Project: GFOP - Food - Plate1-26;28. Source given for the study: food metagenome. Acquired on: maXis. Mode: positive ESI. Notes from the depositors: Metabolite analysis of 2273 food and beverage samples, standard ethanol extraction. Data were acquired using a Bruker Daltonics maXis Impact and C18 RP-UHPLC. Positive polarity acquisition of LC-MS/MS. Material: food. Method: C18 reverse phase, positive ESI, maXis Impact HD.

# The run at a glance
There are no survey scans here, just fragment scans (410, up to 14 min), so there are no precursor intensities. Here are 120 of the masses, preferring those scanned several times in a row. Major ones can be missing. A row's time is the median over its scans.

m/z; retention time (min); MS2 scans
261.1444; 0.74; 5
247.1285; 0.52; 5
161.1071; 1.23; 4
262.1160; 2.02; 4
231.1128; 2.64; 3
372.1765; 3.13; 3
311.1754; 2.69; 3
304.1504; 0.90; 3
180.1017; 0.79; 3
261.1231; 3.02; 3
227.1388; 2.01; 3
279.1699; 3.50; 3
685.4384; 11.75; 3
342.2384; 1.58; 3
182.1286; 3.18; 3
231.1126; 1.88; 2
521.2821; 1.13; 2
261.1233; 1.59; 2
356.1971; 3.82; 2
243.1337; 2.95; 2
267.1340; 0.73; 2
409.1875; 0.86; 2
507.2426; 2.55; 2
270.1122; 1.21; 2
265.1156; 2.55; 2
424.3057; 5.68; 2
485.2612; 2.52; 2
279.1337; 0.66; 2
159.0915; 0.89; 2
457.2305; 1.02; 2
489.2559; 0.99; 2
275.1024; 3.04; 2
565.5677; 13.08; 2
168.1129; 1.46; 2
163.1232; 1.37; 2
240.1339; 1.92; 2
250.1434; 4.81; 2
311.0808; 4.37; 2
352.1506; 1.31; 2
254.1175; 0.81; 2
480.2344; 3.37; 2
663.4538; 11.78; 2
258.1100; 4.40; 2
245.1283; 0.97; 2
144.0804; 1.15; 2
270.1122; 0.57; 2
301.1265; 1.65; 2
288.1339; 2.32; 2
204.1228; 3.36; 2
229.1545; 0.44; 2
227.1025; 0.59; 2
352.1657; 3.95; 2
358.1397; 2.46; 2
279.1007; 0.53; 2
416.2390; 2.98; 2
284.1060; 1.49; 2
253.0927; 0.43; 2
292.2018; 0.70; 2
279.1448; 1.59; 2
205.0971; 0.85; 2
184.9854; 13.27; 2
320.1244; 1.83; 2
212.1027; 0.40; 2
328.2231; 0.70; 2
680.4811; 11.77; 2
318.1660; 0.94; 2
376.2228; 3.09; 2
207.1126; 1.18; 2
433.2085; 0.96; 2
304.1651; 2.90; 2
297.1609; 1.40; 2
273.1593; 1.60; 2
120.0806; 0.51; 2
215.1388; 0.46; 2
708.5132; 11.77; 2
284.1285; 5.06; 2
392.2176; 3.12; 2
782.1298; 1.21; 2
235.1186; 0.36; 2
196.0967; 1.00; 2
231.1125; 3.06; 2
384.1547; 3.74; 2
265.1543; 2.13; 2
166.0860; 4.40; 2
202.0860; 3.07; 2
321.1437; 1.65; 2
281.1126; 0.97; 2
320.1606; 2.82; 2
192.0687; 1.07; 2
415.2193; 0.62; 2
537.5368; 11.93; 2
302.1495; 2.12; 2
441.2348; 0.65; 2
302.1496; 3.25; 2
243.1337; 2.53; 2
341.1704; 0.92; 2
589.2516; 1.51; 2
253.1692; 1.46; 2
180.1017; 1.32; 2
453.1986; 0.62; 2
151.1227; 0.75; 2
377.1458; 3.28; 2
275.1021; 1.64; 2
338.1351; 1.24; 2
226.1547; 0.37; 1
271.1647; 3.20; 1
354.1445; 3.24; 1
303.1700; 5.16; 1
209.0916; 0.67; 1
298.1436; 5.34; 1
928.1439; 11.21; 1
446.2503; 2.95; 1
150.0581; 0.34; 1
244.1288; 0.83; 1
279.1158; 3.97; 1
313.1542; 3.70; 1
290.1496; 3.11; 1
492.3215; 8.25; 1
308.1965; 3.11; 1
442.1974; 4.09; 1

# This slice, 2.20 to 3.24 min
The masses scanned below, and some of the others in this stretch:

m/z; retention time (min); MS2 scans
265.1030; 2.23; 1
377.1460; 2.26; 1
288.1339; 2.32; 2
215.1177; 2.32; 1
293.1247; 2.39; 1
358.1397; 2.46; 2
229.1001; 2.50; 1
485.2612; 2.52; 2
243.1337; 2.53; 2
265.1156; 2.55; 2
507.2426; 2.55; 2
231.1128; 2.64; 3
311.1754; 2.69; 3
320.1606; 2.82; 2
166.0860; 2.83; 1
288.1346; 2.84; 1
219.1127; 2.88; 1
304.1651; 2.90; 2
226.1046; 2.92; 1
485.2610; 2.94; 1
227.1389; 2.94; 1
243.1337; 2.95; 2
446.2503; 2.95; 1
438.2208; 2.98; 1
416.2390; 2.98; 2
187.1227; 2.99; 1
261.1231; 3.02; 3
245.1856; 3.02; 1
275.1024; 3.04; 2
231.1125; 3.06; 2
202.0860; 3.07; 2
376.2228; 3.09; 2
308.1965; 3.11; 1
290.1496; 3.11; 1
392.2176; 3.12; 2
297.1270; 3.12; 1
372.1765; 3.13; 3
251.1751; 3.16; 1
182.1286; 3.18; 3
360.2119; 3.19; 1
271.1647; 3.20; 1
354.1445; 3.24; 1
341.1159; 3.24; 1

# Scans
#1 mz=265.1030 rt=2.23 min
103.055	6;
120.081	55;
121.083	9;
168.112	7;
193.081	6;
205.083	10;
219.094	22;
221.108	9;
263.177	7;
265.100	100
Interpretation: Precursor loses C2H4O2 to 205.083. Low-mass fragments fit 103.055 C8H7+.

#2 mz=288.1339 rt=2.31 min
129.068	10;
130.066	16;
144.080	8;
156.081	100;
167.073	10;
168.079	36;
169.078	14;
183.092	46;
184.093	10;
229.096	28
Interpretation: Ion formula C15H18N3O3+; adduct and structure open.
Fragment ions: 130.066 C9H8N+ | 144.080 C10H10N+ | 156.081 C11H10N+ | 183.092 C12H11N2+

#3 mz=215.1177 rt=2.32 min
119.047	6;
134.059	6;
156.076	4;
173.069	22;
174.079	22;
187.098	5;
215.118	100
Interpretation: C13H15N2O+; most likely C13H14N2O as [M+H]+. No structure assigned.

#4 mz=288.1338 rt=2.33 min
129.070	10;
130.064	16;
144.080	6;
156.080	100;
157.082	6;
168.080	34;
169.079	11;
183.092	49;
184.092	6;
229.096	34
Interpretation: Ion formula C15H18N3O3+; adduct and structure open.
Fragment ions: 129.070 C10H9+ | 144.080 C10H10N+ | 156.080 C11H10N+ | 168.080 C12H10N+ | 183.092 C12H11N2+

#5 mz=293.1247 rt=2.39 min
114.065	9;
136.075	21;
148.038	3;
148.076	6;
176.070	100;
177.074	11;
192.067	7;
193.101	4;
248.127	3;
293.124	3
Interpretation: Low-mass fragments fit 136.075 C8H10NO+. Formula candidates: C13H17N4O4+ 0.16.

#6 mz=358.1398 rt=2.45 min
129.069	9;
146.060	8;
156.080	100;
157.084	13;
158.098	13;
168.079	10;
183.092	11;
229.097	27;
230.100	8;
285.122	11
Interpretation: Ion formula probably C18H20N3O5+.
Fragment ions: 129.069 C10H9+ | 146.060 C9H8NO+ | 156.080 C11H10N+ | 183.092 C12H11N2+ | 229.097 C13H13N2O2+

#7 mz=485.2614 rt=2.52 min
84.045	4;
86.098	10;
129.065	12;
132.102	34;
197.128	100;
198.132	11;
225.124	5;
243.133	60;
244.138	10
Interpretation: Ion formula probably C22H37N4O8+.
Fragment ions: 129.065 C5H9N2O2+ | 132.102 C6H14NO2+ | 197.128 C10H17N2O2+ | 225.124 C11H17N2O3+

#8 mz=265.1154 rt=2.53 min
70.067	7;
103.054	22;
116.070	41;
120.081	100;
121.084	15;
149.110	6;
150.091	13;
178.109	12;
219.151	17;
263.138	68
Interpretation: Ion formula C11H18N2NaO4+; adduct and structure open. Class: Carboxylic acids and derivatives. This ion alone may not settle the call.
Fragment ions: 103.054 C8H7+ | 116.070 C5H10NO2+ | 120.081 C8H10N+ | 150.091 C9H12NO+ | 178.109 C10H14N2O+•

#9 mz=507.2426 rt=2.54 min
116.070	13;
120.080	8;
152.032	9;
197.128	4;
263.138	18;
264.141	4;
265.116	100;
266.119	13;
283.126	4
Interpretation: Ion formula C22H36N4NaO8+; adduct and structure open.
Fragment ions: 116.070 C5H10NO2+ | 152.032 C5H7NNaO3+ | 197.128 C10H17N2O2+ | 265.116 C11H18N2NaO4+ | 283.126 C11H20N2NaO5+

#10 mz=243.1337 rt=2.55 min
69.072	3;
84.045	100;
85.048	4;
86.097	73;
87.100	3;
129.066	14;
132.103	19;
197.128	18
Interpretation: Ion formula C11H19N2O4+; adduct and structure open. Class: Carboxylic acids and derivatives.
Fragment ions: 84.045 C4H6NO+ | 86.097 C5H12N+ | 129.066 C5H9N2O2+ | 197.128 C10H17N2O2+ loss of CH2O2

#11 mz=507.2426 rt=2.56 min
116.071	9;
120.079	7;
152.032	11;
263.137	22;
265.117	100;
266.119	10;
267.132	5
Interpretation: Ion formula C22H36N4NaO8+; adduct and structure open.
Fragment ions: 116.071 C5H10NO2+ | 120.079 C6H11NNa+ | 152.032 C5H7NNaO3+ | 263.137 C12H20N2NaO3+ | 265.117 C11H18N2NaO4+ | 267.132 C11H20N2NaO4+

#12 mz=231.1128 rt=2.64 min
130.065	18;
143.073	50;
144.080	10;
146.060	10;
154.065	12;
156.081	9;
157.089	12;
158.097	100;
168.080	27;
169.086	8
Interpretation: [M+H]+ of Tetrahydroharman-3-carboxylic acid (C13H14N2O2); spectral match. CC1NC(C(=O)O)Cc2c1[nH]c1ccccc21 A positional isomer or stereoisomer could give the same spectrum.
Fragment ions: 130.065 C9H8N+ indolylmethyl (quinolinium) | 143.073 C10H9N+• | 146.060 C9H8NO+ loss of C4H7NO | 154.065 C11H8N+ loss of C2H7NO2 | 156.081 C11H10N+ loss of C2H5NO2 | 157.089 C11H11N+• | 158.097 C11H12N+ loss of C2H3NO2 | 168.080 C12H10N+ loss of CH5NO2

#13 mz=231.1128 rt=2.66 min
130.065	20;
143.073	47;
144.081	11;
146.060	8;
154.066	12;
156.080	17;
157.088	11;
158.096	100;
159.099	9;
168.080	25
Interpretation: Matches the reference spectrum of Tetrahydroharman-3-carboxylic acid. Formula C13H14N2O2, ion [M+H]+, structure CC1NC(C(=O)O)Cc2c1[nH]c1ccccc21.
Fragment ions: 130.065 C9H8N+ indolylmethyl (quinolinium) | 143.073 C10H9N+• | 144.081 C10H10N+ loss of C3H5NO2 | 146.060 C9H8NO+ loss of C4H7NO | 154.066 C11H8N+ loss of C2H7NO2 | 156.080 C11H10N+ loss of C2H5NO2 | 157.088 C11H11N+• | 158.096 C11H12N+ loss of C2H3NO2 | 168.080 C12H10N+ loss of CH5NO2

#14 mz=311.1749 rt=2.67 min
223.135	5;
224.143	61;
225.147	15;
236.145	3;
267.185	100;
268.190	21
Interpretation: Ion formula probably C19H23N2O2+.
Fragment ions: 224.143 C16H18N+ loss of C3H5NO2 | 267.185 C18H23N2+ loss of CO2

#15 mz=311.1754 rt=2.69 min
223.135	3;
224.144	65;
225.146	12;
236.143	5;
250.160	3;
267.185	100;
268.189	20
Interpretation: Ion formula probably C19H23N2O2+.
Fragment ions: 224.144 C16H18N+ loss of C3H5NO2 | 236.143 C17H18N+ loss of C2H5NO2 | 267.185 C18H23N2+ loss of CO2

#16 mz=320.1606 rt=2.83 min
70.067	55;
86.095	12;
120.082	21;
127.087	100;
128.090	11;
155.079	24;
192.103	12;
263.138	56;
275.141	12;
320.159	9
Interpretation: [M+H]+ of C16H21N3O4; probably Gly-Pro-Phe, NCC(=O)N1CCCC1C(=O)NC(Cc1ccccc1)C(=O)O or a near isomer. Class: Polypeptides. This scan alone may not settle the call.
Fragment ions: 86.095 C5H12N+ | 120.082 C8H10N+ | 127.087 C6H11N2O+ | 263.138 C14H19N2O3+ loss of C2H3NO | 320.159 precursor

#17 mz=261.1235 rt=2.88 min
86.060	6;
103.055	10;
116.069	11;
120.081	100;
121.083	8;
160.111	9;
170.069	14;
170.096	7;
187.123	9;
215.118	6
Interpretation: C14H16N2O3, [M+H]+: cyclo(Phe-4-Hyp) or an isomer (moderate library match). O=C1NC(Cc2ccccc2)C(=O)N2CC(O)CC12. Belongs to Carboxylic acids and derivatives.
Fragment ions: 103.055 C8H7+ | 120.081 C8H10N+ | 170.069 C7H10N2O3+• | 187.123 C12H15N2+ loss of C2H2O3 | 215.118 C13H15N2O+ loss of CH2O2

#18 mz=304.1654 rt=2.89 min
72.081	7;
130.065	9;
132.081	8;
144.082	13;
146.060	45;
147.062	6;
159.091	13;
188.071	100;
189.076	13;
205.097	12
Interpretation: Tentatively Val-trp, CC(C)C(N)C(=O)NC(Cc1c[nH]c2ccccc12)C(=O)O or a related isomer (C16H21N3O3, [M+H]+). Class: Carboxylic acids and derivatives.
Fragment ions: 72.081 C4H10N+ | 130.065 C9H8N+ | 132.081 C9H10N+ | 144.082 C10H10N+ | 146.060 C9H8NO+ | 188.071 C11H10NO2+ | 205.097 C11H13N2O2+ loss of C5H9NO

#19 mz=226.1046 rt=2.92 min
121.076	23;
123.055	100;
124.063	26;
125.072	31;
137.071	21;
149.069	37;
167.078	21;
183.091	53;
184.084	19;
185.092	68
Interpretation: Low-mass fragments fit 121.076 C7H9N2+.

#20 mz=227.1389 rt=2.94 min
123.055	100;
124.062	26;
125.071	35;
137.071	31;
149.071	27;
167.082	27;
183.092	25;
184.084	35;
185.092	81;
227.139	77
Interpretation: C11H19N2O3+; most likely C11H18N2O3 as [M+H]+. No structure assigned.
Fragment ions: 123.055 C6H7N2O+ | 125.071 C6H9N2O+ | 137.071 C7H9N2O+ loss of C4H10O2 | 149.071 C8H9N2O+ | 167.082 C8H11N2O2+ loss of C3H8O | 184.084 C8H12N2O3+• | 185.092 C8H13N2O3+ loss of C3H6 | 227.139 precursor

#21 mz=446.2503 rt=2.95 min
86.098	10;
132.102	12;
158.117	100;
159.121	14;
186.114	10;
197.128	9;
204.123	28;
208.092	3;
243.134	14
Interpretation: Low-mass fragments fit 158.117 C8H16NO2+, 132.102 C6H14NO2+.

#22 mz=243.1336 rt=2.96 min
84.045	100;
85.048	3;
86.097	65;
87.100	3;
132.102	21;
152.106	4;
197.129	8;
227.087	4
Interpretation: Ion formula C11H19N2O4+; adduct and structure open. Class: Carboxylic acids and derivatives.
Fragment ions: 84.045 C4H6NO+ | 86.097 C5H12N+ | 132.102 C6H14NO2+ | 197.129 C10H17N2O2+ loss of CH2O2

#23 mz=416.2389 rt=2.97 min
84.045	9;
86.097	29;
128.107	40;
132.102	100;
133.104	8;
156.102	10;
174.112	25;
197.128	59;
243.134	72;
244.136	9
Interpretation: C19H34N3O7+; most likely C19H33N3O7 as [M+H]+. No structure assigned.
Fragment ions: 84.045 C4H6NO+ | 86.097 C5H12N+ | 128.107 C7H14NO+ | 132.102 C6H14NO2+ | 156.102 C8H14NO2+ | 174.112 C8H16NO3+ | 197.128 C10H17N2O2+ | 243.134 C11H19N2O4+

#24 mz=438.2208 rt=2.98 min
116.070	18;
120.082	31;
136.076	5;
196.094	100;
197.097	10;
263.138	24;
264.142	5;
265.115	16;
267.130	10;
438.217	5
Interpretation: Comes out with scan 23, and together they fit one molecule, C19H33N3O7, as [M+H]+ there and [M+Na]+ here. So this ion is probably C19H33N3NaO7+.
Fragment ions: 116.070 C5H10NO2+ | 136.076 C8H10NO+ | 196.094 C8H15NNaO3+ | 263.138 C12H20N2NaO3+ | 438.217 precursor

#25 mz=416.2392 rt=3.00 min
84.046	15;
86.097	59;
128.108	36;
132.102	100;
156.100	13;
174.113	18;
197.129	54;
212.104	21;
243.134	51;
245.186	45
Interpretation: C19H34N3O7+; most likely C19H33N3O7 as [M+H]+. No structure assigned.
Fragment ions: 86.097 C5H12N+ | 128.108 C7H14NO+ | 132.102 C6H14NO2+ | 174.113 C8H16NO3+ | 197.129 C10H17N2O2+ | 212.104 C9H14N3O3+ | 243.134 C11H19N2O4+ | 245.186 C12H25N2O3+

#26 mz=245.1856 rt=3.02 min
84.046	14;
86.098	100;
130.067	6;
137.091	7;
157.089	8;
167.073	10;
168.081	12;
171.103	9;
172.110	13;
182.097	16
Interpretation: Ion formula C12H25N2O3+; adduct and structure open. This scan alone may not settle the call.

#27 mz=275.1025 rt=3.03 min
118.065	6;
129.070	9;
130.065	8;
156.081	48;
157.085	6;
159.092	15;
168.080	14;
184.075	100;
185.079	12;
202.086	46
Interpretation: Formula C14H14N2O4 ([M+H]+), rings plus double bonds: 9. No structure assigned.
Fragment ions: 118.065 C8H8N+ | 129.070 C10H9+ | 130.065 C9H8N+ | 156.081 C11H10N+ | 159.092 C10H11N2+ | 168.080 C12H10N+ | 184.075 C12H10NO+ loss of C2H5NO3 | 202.086 C12H12NO2+ loss of C2H3NO2

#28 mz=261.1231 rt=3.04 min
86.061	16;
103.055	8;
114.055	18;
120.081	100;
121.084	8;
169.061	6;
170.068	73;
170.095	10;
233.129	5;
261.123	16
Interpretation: [M+H]+ of C14H16N2O3. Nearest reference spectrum cyclo(Phe-4-Hyp), O=C1NC(Cc2ccccc2)C(=O)N2CC(O)CC12; the fit is partial, so an isomer is as likely. Class: Carboxylic acids and derivatives.
Fragment ions: 103.055 C8H7+ | 114.055 C5H8NO2+ | 120.081 C8H10N+ | 170.068 C7H10N2O3+• | 233.129 C13H17N2O2+ loss of CO | 261.123 precursor

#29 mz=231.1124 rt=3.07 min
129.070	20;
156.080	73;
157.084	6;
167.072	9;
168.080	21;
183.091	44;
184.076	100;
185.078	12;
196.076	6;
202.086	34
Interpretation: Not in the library, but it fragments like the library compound (COC(=O)C1(C)NCCc2c1[nH]c1ccccc21) offset by -14.0157 = -CH2. Ion C13H15N2O2+, neutral C13H14N2O2. Suggests one CH2 fewer (demethylated form or lower homolog). The link is tentative.
Fragment ions: 129.070 C10H9+ | 156.080 C11H10N+ loss of C2H5NO2 | 184.076 C12H10NO+ loss of CH5NO | 196.076 C13H10NO+ loss of H2O + NH3 | 202.086 C12H12NO2+ loss of CH3N

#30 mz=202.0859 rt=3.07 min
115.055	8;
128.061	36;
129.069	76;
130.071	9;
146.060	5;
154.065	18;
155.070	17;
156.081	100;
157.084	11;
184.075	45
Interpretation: Level 3: related to the [M+H]+ ion of Indoleacrylic acid, O=C(O)C=Cc1c[nH]c2ccccc12, with +CH2 (+14.0157 Da). That gives C12H11NO2 ([M+H]+). The scaffold is a hypothesis.
Fragment ions: 115.055 C9H7+ loss of C3H5NO2 | 128.061 C10H8+• | 129.069 C10H9+ loss of C2H3NO2 | 146.060 C9H8NO+ loss of C3H4O | 154.065 C11H8N+ loss of CH4O2 | 156.081 C11H10N+ loss of CH2O2 | 184.075 C12H10NO+ loss of H2O

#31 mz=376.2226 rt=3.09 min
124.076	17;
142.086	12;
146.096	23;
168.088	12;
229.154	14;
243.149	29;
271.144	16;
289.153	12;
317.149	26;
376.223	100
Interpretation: Precursor loses C3H9N to 317.149. Low-mass fragments fit 168.088 C6H10N5O+, 146.096 C10H12N+, 142.086 C7H12NO2+, 124.076 C7H10NO+. Formula candidates: C20H30N3O4+ 0.49.

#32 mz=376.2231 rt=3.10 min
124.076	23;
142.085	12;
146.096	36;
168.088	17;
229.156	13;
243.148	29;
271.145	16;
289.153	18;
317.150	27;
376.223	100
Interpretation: Precursor loses C3H9N to 317.150. Low-mass fragments fit 168.088 C6H10N5O+, 146.096 C10H12N+, 124.076 C7H10NO+.

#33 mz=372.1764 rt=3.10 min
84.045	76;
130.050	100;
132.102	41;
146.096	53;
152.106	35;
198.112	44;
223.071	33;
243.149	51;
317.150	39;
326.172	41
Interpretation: Precursor loses CH2O2 to 326.172. Formula candidates: C16H26N3O7+ 0.77. The first would be C16H25N3O7 as [M+H]+. Under C16H26N3O7+: assigned product ions: 326.172 C15H24N3O5+, 243.149 C15H19N2O+, 223.071 C10H11N2O4+, 198.112 C10H16NO3+, 152.106 C9H14NO+, 146.096 C10H12N+, 132.102 C6H14NO2+, 130.050 C5H8NO3+, 84.045 C4H6NO+.

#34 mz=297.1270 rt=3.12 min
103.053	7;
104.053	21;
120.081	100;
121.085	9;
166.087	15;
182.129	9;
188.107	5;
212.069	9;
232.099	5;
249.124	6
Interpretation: [M+H]+ of C14H20N2O3S; probably H-Met-Phe-OH, CSCCC(N)C(=O)NC(Cc1ccccc1)C(=O)O or a near isomer. Class: Carboxylic acids and derivatives.
Chance of each structure for C14H20N2O3S [M+H]+: H-Met-Phe-OH, CSCCC(N)C(=O)NC(Cc1ccccc1)C(=O)O, p=0.23 | not listed, p=0.77
Fragment ions: 103.053 C8H7+ | 104.053 C4H10NS+ | 120.081 C8H10N+ | 166.087 C9H12NO2+ | 188.107 C12H14NO+ | 249.124 C13H17N2O3+ loss of CH4S

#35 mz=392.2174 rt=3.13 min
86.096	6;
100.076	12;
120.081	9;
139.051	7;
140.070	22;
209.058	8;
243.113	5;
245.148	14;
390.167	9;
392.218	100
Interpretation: Tentatively Ile-Pro-Tyr, CCC(C)C(N)C(=O)N1CCCC1C(=O)NC(Cc1ccc(O)cc1)C(=O)O or a related isomer (C20H29N3O5, [M+H]+). This scan alone may not settle the call.
Chance of each structure for C20H29N3O5 [M+H]+: Ile-Pro-Tyr, CCC(C)C(N)C(=O)N1CCCC1C(=O)NC(Cc1ccc(O)cc1)C(=O)O, p=0.24 | Leu-Pro-Tyr, CC(C)CC(N)C(=O)N1CCCC1C(=O)NC(Cc1ccc(O)cc1)C(=O)O, p=0.12 | not listed, p=0.64
Fragment ions: 86.096 C5H12N+ | 100.076 C5H10NO+ | 120.081 C8H10N+ | 139.051 C6H7N2O2+ | 140.070 C7H10NO2+ | 209.058 C12H7N3O+• | 243.113 C14H15N2O2+ | 392.218 precursor

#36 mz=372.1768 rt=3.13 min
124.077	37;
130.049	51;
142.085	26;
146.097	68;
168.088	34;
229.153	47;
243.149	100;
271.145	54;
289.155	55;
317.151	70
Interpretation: Ion formula C16H26N3O7+; adduct and structure open. This scan alone may not settle the call.

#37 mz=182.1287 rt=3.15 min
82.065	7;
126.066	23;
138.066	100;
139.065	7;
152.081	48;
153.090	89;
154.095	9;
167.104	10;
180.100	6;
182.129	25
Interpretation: C9H16N3O+; most likely C9H15N3O as [M+H]+. No structure assigned.
Fragment ions: 82.065 C5H8N+ | 126.066 C5H8N3O+ loss of C4H8 | 138.066 C6H8N3O+ loss of C3H8 | 152.081 C7H10N3O+ loss of C2H6 | 153.090 C7H11N3O+• | 167.104 C8H13N3O+• | 182.129 precursor

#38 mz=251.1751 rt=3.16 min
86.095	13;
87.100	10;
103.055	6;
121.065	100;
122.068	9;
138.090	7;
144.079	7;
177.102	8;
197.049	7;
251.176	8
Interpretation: Low-mass fragments fit 121.065 C8H9O+. Formula candidates: C14H23N2O2+ 0.25.

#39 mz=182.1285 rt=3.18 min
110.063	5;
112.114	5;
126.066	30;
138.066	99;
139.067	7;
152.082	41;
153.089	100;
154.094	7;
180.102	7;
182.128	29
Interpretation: C9H16N3O+; most likely C9H15N3O as [M+H]+. No structure assigned.
Fragment ions: 126.066 C5H8N3O+ loss of C4H8 | 138.066 C6H8N3O+ loss of C3H8 | 152.082 C7H10N3O+ loss of C2H6 | 153.089 C7H11N3O+• | 182.128 precursor

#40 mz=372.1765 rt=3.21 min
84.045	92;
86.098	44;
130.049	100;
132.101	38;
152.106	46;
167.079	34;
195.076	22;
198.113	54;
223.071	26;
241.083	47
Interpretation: Ion formula C16H26N3O7+; adduct and structure open. Class: Carboxylic acids and derivatives.
Fragment ions: 84.045 C4H6NO+ | 130.049 C5H8NO3+ | 152.106 C9H14NO+ | 195.076 C9H11N2O3+ | 198.113 C10H16NO3+ | 223.071 C10H11N2O4+

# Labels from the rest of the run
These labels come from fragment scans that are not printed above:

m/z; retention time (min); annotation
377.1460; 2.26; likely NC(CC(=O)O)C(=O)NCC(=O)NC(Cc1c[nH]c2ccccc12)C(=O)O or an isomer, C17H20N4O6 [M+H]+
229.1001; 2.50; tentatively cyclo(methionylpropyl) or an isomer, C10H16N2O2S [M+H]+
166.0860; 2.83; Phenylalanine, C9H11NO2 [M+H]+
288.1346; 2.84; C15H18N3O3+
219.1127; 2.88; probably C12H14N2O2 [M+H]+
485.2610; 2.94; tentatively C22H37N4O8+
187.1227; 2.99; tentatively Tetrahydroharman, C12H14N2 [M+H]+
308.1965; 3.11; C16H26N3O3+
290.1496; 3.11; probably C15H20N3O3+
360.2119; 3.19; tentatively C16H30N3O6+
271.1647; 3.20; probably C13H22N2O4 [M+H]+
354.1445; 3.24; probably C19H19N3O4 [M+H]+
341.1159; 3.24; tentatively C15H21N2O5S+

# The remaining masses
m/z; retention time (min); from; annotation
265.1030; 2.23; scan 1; unknown
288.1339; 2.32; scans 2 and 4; C15H18N3O3+
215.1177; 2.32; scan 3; probably C13H14N2O [M+H]+
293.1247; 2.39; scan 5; unknown
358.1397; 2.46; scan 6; tentatively C18H20N3O5+
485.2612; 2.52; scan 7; tentatively C22H37N4O8+
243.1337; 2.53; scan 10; C11H19N2O4+
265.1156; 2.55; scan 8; probably C11H18N2NaO4+
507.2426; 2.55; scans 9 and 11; C22H36N4NaO8+
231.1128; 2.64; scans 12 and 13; putatively Tetrahydroharman-3-carboxylic acid, C13H14N2O2 [M+H]+
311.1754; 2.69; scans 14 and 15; tentatively C19H23N2O2+
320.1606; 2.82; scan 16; likely Gly-Pro-Phe or an isomer, C16H21N3O4 [M+H]+
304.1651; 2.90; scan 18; tentatively Val-trp or an isomer, C16H21N3O3 [M+H]+
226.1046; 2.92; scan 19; unknown
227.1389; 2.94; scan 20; probably C11H18N2O3 [M+H]+
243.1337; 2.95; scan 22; C11H19N2O4+
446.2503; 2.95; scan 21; unknown
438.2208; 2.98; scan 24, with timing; probably [M+Na]+ of the molecule that gives 416.2390 (C19H33N3O7)
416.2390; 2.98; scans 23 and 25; probably C19H33N3O7 [M+H]+
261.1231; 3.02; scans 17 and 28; tentatively cyclo(Phe-4-Hyp) or an isomer, C14H16N2O3 [M+H]+
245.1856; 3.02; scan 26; probably C12H25N2O3+
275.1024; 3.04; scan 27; probably C14H14N2O4 [M+H]+
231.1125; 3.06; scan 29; C13H15N2O2+
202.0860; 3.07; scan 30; probably C12H11NO2 [M+H]+
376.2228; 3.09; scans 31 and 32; unknown
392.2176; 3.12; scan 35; tentatively Ile-Pro-Tyr or an isomer, C20H29N3O5 [M+H]+
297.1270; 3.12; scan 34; likely H-Met-Phe-OH or an isomer, C14H20N2O3S [M+H]+
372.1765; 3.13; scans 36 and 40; probably C16H26N3O7+
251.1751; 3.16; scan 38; unknown
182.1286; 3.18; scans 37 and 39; probably C9H15N3O [M+H]+

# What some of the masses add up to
- At 2.98 min, 2 masses probably come from one molecule, C19H33N3O7: 416.2390 [M+H]+ and 438.2208 [M+Na]+.